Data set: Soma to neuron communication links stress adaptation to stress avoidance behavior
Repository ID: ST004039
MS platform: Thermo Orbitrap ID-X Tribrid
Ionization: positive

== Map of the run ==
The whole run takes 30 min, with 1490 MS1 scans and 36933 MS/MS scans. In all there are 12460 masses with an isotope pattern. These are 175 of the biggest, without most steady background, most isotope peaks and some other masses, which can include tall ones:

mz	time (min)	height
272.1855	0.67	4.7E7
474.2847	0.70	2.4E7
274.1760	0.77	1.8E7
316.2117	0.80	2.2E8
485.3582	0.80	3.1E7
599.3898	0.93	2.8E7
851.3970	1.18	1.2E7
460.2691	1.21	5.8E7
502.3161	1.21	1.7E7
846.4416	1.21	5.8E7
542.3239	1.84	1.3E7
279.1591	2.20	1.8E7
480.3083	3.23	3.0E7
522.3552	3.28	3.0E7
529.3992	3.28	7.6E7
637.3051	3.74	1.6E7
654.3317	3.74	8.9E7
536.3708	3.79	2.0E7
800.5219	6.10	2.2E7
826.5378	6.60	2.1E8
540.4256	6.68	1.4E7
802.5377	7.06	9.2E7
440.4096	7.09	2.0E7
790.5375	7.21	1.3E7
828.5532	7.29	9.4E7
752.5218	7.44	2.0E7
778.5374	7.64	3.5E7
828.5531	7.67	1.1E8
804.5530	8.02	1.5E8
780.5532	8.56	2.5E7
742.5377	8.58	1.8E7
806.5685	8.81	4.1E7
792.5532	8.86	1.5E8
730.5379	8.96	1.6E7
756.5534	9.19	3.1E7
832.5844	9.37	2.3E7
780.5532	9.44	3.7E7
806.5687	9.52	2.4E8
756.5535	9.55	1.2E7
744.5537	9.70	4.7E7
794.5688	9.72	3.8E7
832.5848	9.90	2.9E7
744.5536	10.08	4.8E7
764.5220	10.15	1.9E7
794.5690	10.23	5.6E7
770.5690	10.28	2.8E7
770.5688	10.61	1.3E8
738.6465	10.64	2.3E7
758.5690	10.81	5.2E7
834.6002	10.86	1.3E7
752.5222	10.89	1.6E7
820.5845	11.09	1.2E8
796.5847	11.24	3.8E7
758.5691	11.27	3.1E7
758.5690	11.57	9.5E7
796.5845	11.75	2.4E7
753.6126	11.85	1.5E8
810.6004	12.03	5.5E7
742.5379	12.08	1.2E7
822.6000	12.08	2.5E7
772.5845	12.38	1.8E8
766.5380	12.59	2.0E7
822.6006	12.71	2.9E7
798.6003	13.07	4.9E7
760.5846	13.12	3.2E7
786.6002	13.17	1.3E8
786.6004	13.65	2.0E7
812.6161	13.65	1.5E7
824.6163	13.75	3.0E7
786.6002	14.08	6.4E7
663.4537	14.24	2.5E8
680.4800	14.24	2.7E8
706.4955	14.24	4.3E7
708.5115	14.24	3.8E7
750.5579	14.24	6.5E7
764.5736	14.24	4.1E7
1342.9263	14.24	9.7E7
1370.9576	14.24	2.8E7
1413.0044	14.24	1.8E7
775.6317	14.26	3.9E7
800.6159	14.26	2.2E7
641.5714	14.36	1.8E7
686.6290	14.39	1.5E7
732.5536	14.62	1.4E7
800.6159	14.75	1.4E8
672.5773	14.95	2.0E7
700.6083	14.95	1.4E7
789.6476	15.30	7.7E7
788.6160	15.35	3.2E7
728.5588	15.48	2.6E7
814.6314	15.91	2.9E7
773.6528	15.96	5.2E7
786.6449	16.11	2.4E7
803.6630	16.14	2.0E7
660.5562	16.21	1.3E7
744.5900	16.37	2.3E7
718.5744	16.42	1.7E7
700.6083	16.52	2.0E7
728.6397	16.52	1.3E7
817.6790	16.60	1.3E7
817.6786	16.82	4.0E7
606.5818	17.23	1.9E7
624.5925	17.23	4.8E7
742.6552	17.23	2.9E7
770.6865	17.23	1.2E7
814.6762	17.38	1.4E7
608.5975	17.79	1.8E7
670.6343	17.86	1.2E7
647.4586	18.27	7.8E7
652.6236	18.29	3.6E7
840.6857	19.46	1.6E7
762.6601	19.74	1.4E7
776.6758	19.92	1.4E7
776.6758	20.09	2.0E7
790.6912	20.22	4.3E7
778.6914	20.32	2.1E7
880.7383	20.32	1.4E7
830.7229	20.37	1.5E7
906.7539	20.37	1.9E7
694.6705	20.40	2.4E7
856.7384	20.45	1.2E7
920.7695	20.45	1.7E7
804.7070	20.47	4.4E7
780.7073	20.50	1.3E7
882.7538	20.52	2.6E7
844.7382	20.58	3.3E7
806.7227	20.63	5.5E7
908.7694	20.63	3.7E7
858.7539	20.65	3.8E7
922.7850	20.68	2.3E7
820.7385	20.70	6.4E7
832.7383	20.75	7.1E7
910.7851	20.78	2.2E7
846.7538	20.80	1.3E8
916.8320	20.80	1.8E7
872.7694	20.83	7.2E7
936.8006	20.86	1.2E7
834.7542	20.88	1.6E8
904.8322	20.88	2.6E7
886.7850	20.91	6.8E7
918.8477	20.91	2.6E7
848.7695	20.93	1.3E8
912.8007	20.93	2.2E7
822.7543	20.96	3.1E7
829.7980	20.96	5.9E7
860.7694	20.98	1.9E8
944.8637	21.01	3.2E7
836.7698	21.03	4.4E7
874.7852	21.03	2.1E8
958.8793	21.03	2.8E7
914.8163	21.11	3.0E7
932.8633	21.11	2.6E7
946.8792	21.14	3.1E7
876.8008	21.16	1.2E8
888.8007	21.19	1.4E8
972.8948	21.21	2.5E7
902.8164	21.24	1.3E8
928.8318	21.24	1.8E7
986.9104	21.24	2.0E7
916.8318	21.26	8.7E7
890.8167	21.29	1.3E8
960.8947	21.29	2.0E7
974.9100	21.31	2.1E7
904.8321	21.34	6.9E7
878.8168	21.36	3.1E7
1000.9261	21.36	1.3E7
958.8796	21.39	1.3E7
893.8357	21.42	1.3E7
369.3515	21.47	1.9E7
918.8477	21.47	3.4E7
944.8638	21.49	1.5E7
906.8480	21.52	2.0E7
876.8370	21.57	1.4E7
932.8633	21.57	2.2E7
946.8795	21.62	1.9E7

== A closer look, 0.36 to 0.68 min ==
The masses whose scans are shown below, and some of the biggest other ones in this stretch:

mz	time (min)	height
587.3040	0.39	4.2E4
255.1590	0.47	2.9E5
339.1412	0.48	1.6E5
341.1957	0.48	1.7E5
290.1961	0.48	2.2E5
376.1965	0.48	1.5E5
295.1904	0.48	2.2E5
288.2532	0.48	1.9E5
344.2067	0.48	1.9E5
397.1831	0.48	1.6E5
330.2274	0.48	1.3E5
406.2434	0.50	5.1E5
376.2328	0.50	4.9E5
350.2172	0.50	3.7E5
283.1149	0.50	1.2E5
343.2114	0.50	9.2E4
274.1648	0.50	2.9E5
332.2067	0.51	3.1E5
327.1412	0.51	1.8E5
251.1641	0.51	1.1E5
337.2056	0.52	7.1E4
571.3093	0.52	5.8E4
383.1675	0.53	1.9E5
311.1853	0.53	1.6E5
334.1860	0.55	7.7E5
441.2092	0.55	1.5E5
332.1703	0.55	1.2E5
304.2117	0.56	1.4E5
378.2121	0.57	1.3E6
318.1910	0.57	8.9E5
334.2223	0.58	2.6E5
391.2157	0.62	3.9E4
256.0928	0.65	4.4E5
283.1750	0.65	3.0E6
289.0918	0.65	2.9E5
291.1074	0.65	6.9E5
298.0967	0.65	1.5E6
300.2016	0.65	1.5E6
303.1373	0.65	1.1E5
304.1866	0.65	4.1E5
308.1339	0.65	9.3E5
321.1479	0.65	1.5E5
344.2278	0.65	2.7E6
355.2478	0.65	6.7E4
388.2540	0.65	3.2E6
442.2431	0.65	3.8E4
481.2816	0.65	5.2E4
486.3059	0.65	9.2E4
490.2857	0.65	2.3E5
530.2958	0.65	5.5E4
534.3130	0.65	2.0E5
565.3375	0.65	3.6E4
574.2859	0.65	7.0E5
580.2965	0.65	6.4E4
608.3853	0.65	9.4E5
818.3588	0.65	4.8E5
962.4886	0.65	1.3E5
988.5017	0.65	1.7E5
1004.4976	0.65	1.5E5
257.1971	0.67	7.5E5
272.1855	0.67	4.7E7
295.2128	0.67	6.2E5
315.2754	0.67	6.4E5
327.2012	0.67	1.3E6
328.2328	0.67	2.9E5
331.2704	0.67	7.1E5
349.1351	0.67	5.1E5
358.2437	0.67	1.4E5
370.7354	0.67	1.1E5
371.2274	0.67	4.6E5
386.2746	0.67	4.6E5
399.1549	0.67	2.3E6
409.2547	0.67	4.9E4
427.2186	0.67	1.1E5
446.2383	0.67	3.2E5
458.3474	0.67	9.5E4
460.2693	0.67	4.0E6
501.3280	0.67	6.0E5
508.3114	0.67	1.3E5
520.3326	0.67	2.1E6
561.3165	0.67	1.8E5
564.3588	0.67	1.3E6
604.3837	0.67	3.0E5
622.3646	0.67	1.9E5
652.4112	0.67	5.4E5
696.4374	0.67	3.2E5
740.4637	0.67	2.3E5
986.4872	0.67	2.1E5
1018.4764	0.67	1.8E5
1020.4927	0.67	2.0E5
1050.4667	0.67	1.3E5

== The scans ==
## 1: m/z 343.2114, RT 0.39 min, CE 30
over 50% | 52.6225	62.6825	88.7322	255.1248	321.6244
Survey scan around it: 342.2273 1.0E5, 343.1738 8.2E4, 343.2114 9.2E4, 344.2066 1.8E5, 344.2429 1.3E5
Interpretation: Best ion formula, uncertain: C18H31O6+. This scan alone may not settle the call. Much of the strong signal is not assigned to this ion. The spectrum may be mixed.

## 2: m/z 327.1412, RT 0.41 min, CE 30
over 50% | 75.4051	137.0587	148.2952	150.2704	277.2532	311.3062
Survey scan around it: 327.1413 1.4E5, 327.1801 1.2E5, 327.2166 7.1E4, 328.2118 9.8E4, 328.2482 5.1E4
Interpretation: Best ion formula, uncertain: C14H24NaO7+. This ion alone may not settle the call. Much of the strong signal is not assigned to this ion. The spectrum may be mixed.

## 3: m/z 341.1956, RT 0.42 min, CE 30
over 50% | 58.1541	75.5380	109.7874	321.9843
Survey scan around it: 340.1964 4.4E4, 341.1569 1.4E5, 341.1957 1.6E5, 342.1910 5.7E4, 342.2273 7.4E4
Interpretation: Best ion formula, uncertain: C18H29O6+. This scan alone may not settle the call. Much of the strong signal is not assigned to this ion. The spectrum may be mixed.

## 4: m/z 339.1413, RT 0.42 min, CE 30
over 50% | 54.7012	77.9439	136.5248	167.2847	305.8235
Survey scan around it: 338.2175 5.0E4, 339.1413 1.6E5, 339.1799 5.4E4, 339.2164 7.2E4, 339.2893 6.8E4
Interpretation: Composition C15H24NaO7+; not identified further. This ion alone may not settle the call. Much of the strong signal is not assigned to this ion. The spectrum may be mixed.

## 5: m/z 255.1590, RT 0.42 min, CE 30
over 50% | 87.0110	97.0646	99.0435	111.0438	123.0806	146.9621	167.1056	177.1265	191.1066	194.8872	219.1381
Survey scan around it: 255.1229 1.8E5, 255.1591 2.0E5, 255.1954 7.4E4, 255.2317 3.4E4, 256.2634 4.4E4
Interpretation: Best ion formula, uncertain: C14H23O4+. The spectrum may be mixed.
Possible structures for C14H22O4 [M+H]+ (probability): 0.08 aspergillide A, CC1CCCC=CC2CCC(O)C(CC(=O)O1)O2; 0.03 CC1CCCC2(CCC(=O)C3(CCC(C)O3)O2)O1; 0.89 none of these
Peak formulas, by exact mass: 97.0646: C6H9O+; 99.0435: C5H7O2+; 111.0438: C6H7O2+; 123.0806: C8H11O+; 167.1056: C10H15O2+; 177.1265: C12H17O+; 191.1066: C12H15O2+; 219.1381: C14H19O2+

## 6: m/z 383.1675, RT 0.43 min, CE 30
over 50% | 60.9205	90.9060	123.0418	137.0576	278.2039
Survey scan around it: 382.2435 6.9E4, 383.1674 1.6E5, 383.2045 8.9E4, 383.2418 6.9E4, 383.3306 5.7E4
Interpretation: Best ion formula, uncertain: C17H28NaO8+. This ion alone may not settle the call. The spectrum may be mixed.

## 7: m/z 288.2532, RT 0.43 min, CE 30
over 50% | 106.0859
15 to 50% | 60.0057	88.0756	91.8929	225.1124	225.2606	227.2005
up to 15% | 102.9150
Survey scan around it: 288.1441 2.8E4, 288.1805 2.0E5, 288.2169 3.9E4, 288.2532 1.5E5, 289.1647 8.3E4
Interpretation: [M+H]+ of C16H33NO3; probably Lauryl diethanolamide, CCCCCCCCCCCC(=O)N(CCO)CCO or a near isomer. This scan alone may not settle the call. The spectrum may be mixed.
Possible structures for C16H33NO3 [M+H]+ (probability): 0.44 Lauryl diethanolamide, CCCCCCCCCCCC(=O)N(CCO)CCO; 0.56 none of these
Peak formulas, by exact mass: 88.0756: C4H10NO+; 106.0859: C4H12NO2+; 227.2005: C14H27O2+

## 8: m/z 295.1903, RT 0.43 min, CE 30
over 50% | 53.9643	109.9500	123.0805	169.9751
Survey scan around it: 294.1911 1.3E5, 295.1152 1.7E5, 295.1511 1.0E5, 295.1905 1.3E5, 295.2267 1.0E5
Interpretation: Best ion formula, uncertain: C17H27O4+. The spectrum may be mixed.

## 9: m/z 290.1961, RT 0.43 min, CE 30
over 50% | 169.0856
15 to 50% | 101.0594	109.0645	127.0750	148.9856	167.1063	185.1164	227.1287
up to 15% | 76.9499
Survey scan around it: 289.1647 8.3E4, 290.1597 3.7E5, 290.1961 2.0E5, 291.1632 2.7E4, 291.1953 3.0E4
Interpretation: C14H28NO5+; most likely C14H24O5 as [M+NH4]+. No structure assigned. Much of the strong signal is not assigned to this ion. The spectrum may be mixed.

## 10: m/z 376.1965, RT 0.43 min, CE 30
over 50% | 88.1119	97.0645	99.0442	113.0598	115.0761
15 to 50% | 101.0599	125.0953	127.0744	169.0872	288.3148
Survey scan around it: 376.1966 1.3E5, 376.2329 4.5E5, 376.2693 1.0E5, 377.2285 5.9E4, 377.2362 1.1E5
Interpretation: Best ion formula, uncertain: C17H30NO8+. The spectrum may be mixed.
Peak formulas, by exact mass: 97.0645: C6H9O+; 99.0442: C5H7O2+; 101.0599: C5H9O2+; 113.0598: C6H9O2+; 115.0761: C6H11O2+; 125.0953: C8H13O+; 127.0744: C7H11O2+

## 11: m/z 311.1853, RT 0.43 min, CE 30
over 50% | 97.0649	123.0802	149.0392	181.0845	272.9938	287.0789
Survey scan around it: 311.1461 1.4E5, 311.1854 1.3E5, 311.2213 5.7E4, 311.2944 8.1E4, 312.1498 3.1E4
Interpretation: Best ion formula, uncertain: C17H27O5+. This scan alone may not settle the call. The spectrum may be mixed.
Peak formulas, by exact mass: 97.0649: C6H9O+; 123.0802: C8H11O+

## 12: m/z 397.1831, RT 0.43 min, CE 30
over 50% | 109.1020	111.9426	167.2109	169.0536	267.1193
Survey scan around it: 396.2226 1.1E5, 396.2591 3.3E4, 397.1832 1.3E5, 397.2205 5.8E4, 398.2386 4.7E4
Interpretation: Composition C18H30NaO8+; not identified further. This ion alone may not settle the call. Much of the strong signal is not assigned to this ion.

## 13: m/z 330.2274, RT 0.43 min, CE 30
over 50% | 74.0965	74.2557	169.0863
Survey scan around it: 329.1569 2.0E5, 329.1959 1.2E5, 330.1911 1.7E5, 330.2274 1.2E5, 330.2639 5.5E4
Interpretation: Best ion formula, uncertain: C17H32NO5+. The spectrum may be mixed.
Peak formulas, by exact mass: 74.0965: C4H12N+; 169.0863: C9H13O3+

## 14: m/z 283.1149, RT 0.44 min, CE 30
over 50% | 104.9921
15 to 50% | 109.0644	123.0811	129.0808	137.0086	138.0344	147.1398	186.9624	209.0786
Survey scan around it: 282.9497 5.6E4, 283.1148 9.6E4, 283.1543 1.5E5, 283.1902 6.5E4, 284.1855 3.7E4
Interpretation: Best ion formula, uncertain: C12H20NaO6+. This ion alone may not settle the call. Much of the strong signal is not assigned to this ion. The spectrum may be mixed.

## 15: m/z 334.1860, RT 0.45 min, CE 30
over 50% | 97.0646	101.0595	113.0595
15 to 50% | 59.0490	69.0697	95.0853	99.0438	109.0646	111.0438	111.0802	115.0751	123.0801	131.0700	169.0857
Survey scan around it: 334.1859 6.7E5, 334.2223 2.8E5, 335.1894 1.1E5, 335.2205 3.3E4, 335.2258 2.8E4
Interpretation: Composition C15H28NO7+; not identified further.
Peak formulas, by exact mass: 59.0490: C3H7O+; 69.0697: C5H9+; 95.0853: C7H11+; 97.0646: C6H9O+; 99.0438: C5H7O2+; 101.0595: C5H9O2+; 109.0646: C7H9O+; 111.0438: C6H7O2+; 111.0802: C7H11O+; 113.0595: C6H9O2+; 115.0751: C6H11O2+; 123.0801: C8H11O+; 131.0700: C6H11O3+; 169.0857: C9H13O3+

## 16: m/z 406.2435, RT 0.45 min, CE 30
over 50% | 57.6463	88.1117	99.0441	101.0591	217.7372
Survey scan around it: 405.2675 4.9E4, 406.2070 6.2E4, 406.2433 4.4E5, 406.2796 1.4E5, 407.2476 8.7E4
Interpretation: Best ion formula, uncertain: C19H36NO8+. This scan alone may not settle the call.
Peak formulas, by exact mass: 88.1117: C5H14N+; 99.0441: C5H7O2+; 101.0591: C5H9O2+

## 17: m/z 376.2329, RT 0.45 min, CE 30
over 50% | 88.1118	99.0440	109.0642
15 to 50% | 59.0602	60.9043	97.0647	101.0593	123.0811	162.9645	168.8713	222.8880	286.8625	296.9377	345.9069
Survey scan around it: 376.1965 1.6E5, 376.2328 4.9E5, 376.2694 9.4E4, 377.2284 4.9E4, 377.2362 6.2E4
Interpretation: Best ion formula, uncertain: C18H34NO7+. This scan alone may not settle the call.
Peak formulas, by exact mass: 88.1118: C5H14N+; 97.0647: C6H9O+; 99.0440: C5H7O2+; 101.0593: C5H9O2+; 109.0642: C7H9O+; 123.0811: C8H11O+

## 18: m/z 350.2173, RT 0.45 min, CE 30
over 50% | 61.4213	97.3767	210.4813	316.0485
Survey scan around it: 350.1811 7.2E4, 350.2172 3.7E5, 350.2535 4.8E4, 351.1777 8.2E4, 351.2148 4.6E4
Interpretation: Best ion formula, uncertain: C16H32NO7+. This scan alone may not settle the call. Much of the strong signal is not assigned to this ion.

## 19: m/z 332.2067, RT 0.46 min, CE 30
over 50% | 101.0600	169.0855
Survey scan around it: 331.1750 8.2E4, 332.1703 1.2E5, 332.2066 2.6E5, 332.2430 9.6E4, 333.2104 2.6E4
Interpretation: Best ion formula, uncertain: C16H30NO6+. This scan alone may not settle the call.
Peak formulas, by exact mass: 101.0600: C5H9O2+; 169.0855: C9H13O3+

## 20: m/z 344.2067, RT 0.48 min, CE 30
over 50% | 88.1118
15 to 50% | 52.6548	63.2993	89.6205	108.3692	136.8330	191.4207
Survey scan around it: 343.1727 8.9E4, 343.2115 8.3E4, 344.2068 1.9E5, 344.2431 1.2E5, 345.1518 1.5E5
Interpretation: Best ion formula, uncertain: C17H30NO6+. This scan alone may not settle the call. Much of the strong signal is not assigned to this ion. The spectrum may be mixed.

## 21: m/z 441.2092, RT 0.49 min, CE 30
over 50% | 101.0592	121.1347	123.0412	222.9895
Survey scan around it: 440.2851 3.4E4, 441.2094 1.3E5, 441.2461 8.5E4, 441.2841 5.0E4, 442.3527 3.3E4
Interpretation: C20H34NaO9+; most likely C20H34O9 as [M+Na]+. No structure assigned. This ion alone may not settle the call. The spectrum may be mixed.
Peak formulas, by exact mass: 101.0592: C5H9O2+; 123.0412: C5H8NaO2+

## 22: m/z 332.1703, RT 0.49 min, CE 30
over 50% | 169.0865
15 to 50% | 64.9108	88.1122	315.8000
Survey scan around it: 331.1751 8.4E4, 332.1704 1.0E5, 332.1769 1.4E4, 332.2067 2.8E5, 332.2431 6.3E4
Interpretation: Best ion formula, uncertain: C15H26NO7+. This scan alone may not settle the call. The spectrum may be mixed.
Peak formulas, by exact mass: 88.1122: C5H14N+; 169.0865: C9H13O3+

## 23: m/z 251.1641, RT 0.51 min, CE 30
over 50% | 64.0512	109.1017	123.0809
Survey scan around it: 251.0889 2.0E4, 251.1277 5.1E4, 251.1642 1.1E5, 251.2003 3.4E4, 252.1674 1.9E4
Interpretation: Composition C15H23O3+; not identified further.
Peak formulas, by exact mass: 109.1017: C8H13+; 123.0809: C8H11O+

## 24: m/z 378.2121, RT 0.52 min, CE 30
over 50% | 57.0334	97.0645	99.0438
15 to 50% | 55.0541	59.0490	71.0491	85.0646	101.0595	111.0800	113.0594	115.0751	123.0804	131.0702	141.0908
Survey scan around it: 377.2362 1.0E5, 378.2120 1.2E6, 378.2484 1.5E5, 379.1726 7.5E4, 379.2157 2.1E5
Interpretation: Composition C17H32NO8+; not identified further.
Peak formulas, by exact mass: 55.0541: C4H7+; 57.0334: C3H5O+; 59.0490: C3H7O+; 71.0491: C4H7O+; 85.0646: C5H9O+; 97.0645: C6H9O+; 99.0438: C5H7O2+; 101.0595: C5H9O2+; 111.0800: C7H11O+; 113.0594: C6H9O2+; 115.0751: C6H11O2+; 123.0804: C8H11O+; 131.0702: C6H11O3+; 141.0908: C8H13O2+

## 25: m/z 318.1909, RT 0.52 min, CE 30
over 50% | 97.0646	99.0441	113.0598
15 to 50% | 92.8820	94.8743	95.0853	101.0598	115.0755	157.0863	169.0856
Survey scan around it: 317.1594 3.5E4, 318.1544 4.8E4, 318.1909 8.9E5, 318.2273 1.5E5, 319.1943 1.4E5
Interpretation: C15H28NO6+; most likely C15H24O6 as [M+NH4]+. No structure assigned.
Peak formulas, by exact mass: 95.0853: C7H11+; 97.0646: C6H9O+; 99.0441: C5H7O2+; 101.0598: C5H9O2+; 113.0598: C6H9O2+; 115.0755: C6H11O2+; 157.0863: C8H13O3+; 169.0856: C9H13O3+

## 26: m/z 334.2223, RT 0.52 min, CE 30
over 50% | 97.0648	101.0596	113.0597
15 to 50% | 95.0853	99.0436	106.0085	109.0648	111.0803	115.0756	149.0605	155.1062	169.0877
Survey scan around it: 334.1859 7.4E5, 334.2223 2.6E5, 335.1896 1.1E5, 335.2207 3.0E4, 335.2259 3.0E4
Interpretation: Composition C16H32NO6+; not identified further.
Peak formulas, by exact mass: 95.0853: C7H11+; 97.0648: C6H9O+; 99.0436: C5H7O2+; 101.0596: C5H9O2+; 109.0648: C7H9O+; 111.0803: C7H11O+; 113.0597: C6H9O2+; 115.0756: C6H11O2+; 155.1062: C9H15O2+; 169.0877: C12H11N+•

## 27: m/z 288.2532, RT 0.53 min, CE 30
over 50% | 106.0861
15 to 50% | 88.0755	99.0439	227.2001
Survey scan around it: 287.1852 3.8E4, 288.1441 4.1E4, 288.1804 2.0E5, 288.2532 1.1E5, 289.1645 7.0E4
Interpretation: [M+H]+ of C16H33NO3: Lauryl diethanolamide, CCCCCCCCCCCC(=O)N(CCO)CCO, or an isomer much like it. Likely class: Fatty Acyls.
Possible structures for C16H33NO3 [M+H]+ (probability): 0.16 Lauryl diethanolamide, CCCCCCCCCCCC(=O)N(CCO)CCO; 0.84 none of these
Peak formulas, by exact mass: 88.0755: C4H10NO+; 99.0439: C5H7O2+; 106.0861: C4H12NO2+; 227.2001: C14H27O2+

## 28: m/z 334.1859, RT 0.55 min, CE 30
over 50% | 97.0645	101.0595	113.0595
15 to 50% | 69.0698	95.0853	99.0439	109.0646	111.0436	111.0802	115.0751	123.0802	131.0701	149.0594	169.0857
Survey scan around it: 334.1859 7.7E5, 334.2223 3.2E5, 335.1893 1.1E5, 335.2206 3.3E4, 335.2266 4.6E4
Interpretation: Composition C15H28NO7+; not identified further.
Peak formulas, by exact mass: 69.0698: C5H9+; 95.0853: C7H11+; 97.0645: C6H9O+; 99.0439: C5H7O2+; 101.0595: C5H9O2+; 109.0646: C7H9O+; 111.0436: C6H7O2+; 111.0802: C7H11O+; 113.0595: C6H9O2+; 115.0751: C6H11O2+; 123.0802: C8H11O+; 131.0701: C6H11O3+; 149.0594: C9H9O2+; 169.0857: C9H13O3+

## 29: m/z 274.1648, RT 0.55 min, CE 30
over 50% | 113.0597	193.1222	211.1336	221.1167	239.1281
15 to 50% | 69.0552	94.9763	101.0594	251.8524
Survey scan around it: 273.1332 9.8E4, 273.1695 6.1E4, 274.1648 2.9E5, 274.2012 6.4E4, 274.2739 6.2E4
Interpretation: C13H24NO5+; most likely C13H20O5 as [M+NH4]+. No structure assigned.
Peak formulas, by exact mass: 101.0594: C5H9O2+; 113.0597: C6H9O2+; 193.1222: C12H17O2+; 221.1167: C13H17O3+; 239.1281: C13H19O4+

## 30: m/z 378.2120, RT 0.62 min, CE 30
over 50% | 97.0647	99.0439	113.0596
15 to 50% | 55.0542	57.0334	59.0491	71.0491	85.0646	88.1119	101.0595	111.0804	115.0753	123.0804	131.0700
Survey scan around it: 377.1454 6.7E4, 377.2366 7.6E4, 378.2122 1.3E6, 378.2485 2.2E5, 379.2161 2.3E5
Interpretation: Best ion formula, uncertain: C17H32NO8+.
Peak formulas, by exact mass: 55.0542: C4H7+; 57.0334: C3H5O+; 59.0491: C3H7O+; 71.0491: C4H7O+; 85.0646: C5H9O+; 88.1119: C5H14N+; 97.0647: C6H9O+; 99.0439: C5H7O2+; 101.0595: C5H9O2+; 111.0804: C7H11O+; 113.0596: C6H9O2+; 115.0753: C6H11O2+; 123.0804: C8H11O+; 131.0700: C6H11O3+

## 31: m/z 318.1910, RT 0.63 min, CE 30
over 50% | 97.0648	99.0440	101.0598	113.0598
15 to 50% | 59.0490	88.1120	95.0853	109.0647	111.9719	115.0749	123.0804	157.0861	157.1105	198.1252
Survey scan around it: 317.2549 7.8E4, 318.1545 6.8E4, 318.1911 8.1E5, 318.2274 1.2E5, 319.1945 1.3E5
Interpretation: Composition C15H28NO6+; not identified further.
Peak formulas, by exact mass: 59.0490: C3H7O+; 95.0853: C7H11+; 97.0648: C6H9O+; 99.0440: C5H7O2+; 101.0598: C5H9O2+; 109.0647: C7H9O+; 113.0598: C6H9O2+; 115.0749: C6H11O2+; 123.0804: C8H11O+; 157.0861: C8H13O3+

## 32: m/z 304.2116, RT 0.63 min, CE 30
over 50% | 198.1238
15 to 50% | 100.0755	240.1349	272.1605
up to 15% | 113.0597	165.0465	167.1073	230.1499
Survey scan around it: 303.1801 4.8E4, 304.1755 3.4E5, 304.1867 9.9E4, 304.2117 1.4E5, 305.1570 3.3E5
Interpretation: Best ion formula, uncertain: C15H30NO5+. This ion alone may not settle the call. The spectrum may be mixed.
Peak formulas, by exact mass: 100.0755: C5H10NO+; 113.0597: C6H9O2+; 167.1073: C10H15O2+; 240.1349: C13H20O4+•

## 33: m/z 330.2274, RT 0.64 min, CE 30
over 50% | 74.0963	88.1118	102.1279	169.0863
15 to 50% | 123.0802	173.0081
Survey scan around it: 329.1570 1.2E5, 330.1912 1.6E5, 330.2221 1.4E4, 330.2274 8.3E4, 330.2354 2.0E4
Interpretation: Composition C17H32NO5+; not identified further.
Peak formulas, by exact mass: 123.0802: C8H11O+; 169.0863: C9H13O3+

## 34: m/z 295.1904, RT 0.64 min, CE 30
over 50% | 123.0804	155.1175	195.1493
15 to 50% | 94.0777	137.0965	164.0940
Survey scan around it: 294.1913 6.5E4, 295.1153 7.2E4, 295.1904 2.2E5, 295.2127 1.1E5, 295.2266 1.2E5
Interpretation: Composition C17H27O4+; not identified further. This scan alone may not settle the call. The spectrum may be mixed.

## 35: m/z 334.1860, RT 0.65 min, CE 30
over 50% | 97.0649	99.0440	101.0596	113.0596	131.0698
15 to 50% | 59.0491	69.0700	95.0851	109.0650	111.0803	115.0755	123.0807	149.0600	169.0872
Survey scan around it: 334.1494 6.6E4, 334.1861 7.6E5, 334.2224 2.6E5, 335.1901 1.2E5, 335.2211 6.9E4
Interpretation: C15H28NO7+; most likely C15H24O7 as [M+NH4]+. No structure assigned.
Peak formulas, by exact mass: 59.0491: C3H7O+; 69.0700: C5H9+; 95.0851: C7H11+; 97.0649: C6H9O+; 99.0440: C5H7O2+; 101.0596: C5H9O2+; 109.0650: C7H9O+; 111.0803: C7H11O+; 113.0596: C6H9O2+; 115.0755: C6H11O2+; 123.0807: C8H11O+; 131.0698: C6H11O3+; 149.0600: C9H9O2+

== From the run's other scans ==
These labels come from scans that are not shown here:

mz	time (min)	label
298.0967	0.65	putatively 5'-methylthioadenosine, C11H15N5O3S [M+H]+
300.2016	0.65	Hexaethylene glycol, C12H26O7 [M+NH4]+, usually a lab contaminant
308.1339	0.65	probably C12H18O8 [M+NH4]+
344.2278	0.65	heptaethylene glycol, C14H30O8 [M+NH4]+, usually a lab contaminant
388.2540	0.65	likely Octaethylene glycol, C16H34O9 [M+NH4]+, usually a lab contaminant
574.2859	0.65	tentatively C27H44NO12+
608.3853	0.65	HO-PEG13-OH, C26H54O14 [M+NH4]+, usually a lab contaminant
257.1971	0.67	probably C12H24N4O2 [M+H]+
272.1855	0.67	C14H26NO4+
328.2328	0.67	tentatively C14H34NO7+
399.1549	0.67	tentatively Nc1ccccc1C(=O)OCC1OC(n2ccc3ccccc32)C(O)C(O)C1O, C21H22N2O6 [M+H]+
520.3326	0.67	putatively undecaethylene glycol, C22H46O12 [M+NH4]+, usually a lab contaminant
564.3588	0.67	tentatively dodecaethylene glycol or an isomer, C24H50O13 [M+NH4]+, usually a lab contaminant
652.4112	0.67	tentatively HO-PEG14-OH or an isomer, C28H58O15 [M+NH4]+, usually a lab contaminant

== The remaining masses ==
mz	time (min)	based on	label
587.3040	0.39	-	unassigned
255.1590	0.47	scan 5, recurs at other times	tentatively C14H23O4+ (the spectrum may be mixed) (perhaps background, or a peak's tail)
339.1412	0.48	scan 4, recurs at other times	probably C15H24NaO7+ (the spectrum may be mixed) (perhaps background, or a peak's tail)
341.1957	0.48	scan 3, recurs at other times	tentatively C18H29O6+ (the spectrum may be mixed) (perhaps background, or a peak's tail)
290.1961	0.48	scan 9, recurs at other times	probably C14H24O5 [M+NH4]+ (the spectrum may be mixed) (perhaps background, or a peak's tail)
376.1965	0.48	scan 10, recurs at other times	tentatively C17H30NO8+ (the spectrum may be mixed) (perhaps background, or a peak's tail)
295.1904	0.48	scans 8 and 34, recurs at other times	tentatively C17H27O4+ (the spectrum may be mixed) (perhaps background, or a peak's tail)
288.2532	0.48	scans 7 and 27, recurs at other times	likely Lauryl diethanolamide or an isomer, C16H33NO3 [M+H]+ (the spectrum may be mixed), usually a lab contaminant (perhaps background, or a peak's tail)
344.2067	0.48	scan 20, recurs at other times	tentatively C17H30NO6+ (the spectrum may be mixed) (perhaps background, or a peak's tail)
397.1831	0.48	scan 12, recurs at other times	probably C18H30NaO8+ (the spectrum may be mixed) (perhaps background, or a peak's tail)
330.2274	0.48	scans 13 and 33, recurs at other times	tentatively C17H32NO5+ (the spectrum may be mixed) (perhaps background, or a peak's tail)
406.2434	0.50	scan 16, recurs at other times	tentatively C19H36NO8+ (perhaps background, or a peak's tail)
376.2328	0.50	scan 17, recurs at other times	tentatively C18H34NO7+ (perhaps background, or a peak's tail)
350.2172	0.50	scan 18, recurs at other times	tentatively C16H32NO7+ (the spectrum may be mixed) (perhaps background, or a peak's tail)
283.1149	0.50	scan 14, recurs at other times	tentatively C12H20NaO6+ (the spectrum may be mixed) (perhaps background, or a peak's tail)
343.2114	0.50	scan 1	tentatively C18H31O6+ (the spectrum may be mixed)
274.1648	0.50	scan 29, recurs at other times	probably C13H20O5 [M+NH4]+ (perhaps background, or a peak's tail)
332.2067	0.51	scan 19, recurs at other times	tentatively C16H30NO6+ (perhaps background, or a peak's tail)
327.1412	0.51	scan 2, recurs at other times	tentatively C14H24NaO7+ (the spectrum may be mixed) (perhaps background, or a peak's tail)
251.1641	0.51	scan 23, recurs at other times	C15H23O3+ (perhaps background, or a peak's tail)
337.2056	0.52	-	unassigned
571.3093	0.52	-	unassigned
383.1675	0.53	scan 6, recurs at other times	tentatively C17H28NaO8+ (the spectrum may be mixed) (perhaps background, or a peak's tail)
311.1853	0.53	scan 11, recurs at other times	tentatively C17H27O5+ (the spectrum may be mixed) (perhaps background, or a peak's tail)
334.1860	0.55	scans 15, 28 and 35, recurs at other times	probably C15H24O7 [M+NH4]+ (perhaps background, or a peak's tail)
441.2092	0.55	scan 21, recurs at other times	probably C20H34O9 [M+Na]+ (the spectrum may be mixed) (perhaps background, or a peak's tail)
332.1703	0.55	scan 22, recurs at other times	tentatively C15H26NO7+ (the spectrum may be mixed) (perhaps background, or a peak's tail)
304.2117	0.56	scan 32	tentatively C15H30NO5+ (the spectrum may be mixed)
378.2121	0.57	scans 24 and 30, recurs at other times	C17H32NO8+ (perhaps background, or a peak's tail)
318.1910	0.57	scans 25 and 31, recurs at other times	probably C15H24O6 [M+NH4]+ (perhaps background, or a peak's tail)
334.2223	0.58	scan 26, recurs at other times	C16H32NO6+ (perhaps background, or a peak's tail)
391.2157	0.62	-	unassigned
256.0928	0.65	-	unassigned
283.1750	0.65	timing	probably [M+H]+ of the molecule that gives 300.2016 (Hexaethylene glycol), usually a lab contaminant
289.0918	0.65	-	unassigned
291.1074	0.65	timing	probably [M+H]+ of the molecule that gives 308.1339 (C12H18O8)
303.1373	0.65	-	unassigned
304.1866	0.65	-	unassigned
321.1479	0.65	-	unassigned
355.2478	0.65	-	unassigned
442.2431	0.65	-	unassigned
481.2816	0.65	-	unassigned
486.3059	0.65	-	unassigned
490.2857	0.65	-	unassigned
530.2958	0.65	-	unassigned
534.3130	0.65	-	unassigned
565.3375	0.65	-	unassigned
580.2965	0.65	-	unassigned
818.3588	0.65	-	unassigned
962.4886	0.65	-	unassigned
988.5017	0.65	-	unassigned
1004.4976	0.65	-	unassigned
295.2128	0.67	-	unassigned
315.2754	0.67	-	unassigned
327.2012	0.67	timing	probably [M+H]+ of the molecule that gives 344.2278 (heptaethylene glycol), usually a lab contaminant
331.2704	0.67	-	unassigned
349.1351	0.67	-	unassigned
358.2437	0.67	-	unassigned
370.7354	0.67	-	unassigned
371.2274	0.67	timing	probably [M+H]+ of the molecule that gives 388.2540 (likely Octaethylene glycol), usually a lab contaminant
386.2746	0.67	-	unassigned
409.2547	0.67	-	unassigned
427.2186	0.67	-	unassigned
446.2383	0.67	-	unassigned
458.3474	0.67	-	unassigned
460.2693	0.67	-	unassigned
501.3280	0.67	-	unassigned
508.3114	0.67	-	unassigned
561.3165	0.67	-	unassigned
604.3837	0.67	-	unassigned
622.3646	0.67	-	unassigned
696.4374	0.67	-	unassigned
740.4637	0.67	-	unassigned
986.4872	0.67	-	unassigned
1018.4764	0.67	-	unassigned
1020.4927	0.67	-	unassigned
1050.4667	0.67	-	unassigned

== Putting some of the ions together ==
- At 0.65 min, 2 masses probably come from one molecule, likely Octaethylene glycol (C16H34O9), usually a lab contaminant: 388.2540 [M+NH4]+ and 371.2274 [M+H]+.
- At 0.65 min, 2 masses probably come from one molecule, heptaethylene glycol (C14H30O8), usually a lab contaminant: 344.2278 [M+NH4]+ and 327.2012 [M+H]+.
- At 0.65 min, 2 masses probably come from one molecule, Hexaethylene glycol (C12H26O7), usually a lab contaminant: 300.2016 [M+NH4]+ and 283.1750 [M+H]+.
- At 0.65 min, 2 masses probably come from one molecule, C12H18O8: 308.1339 [M+NH4]+ and 291.1074 [M+H]+.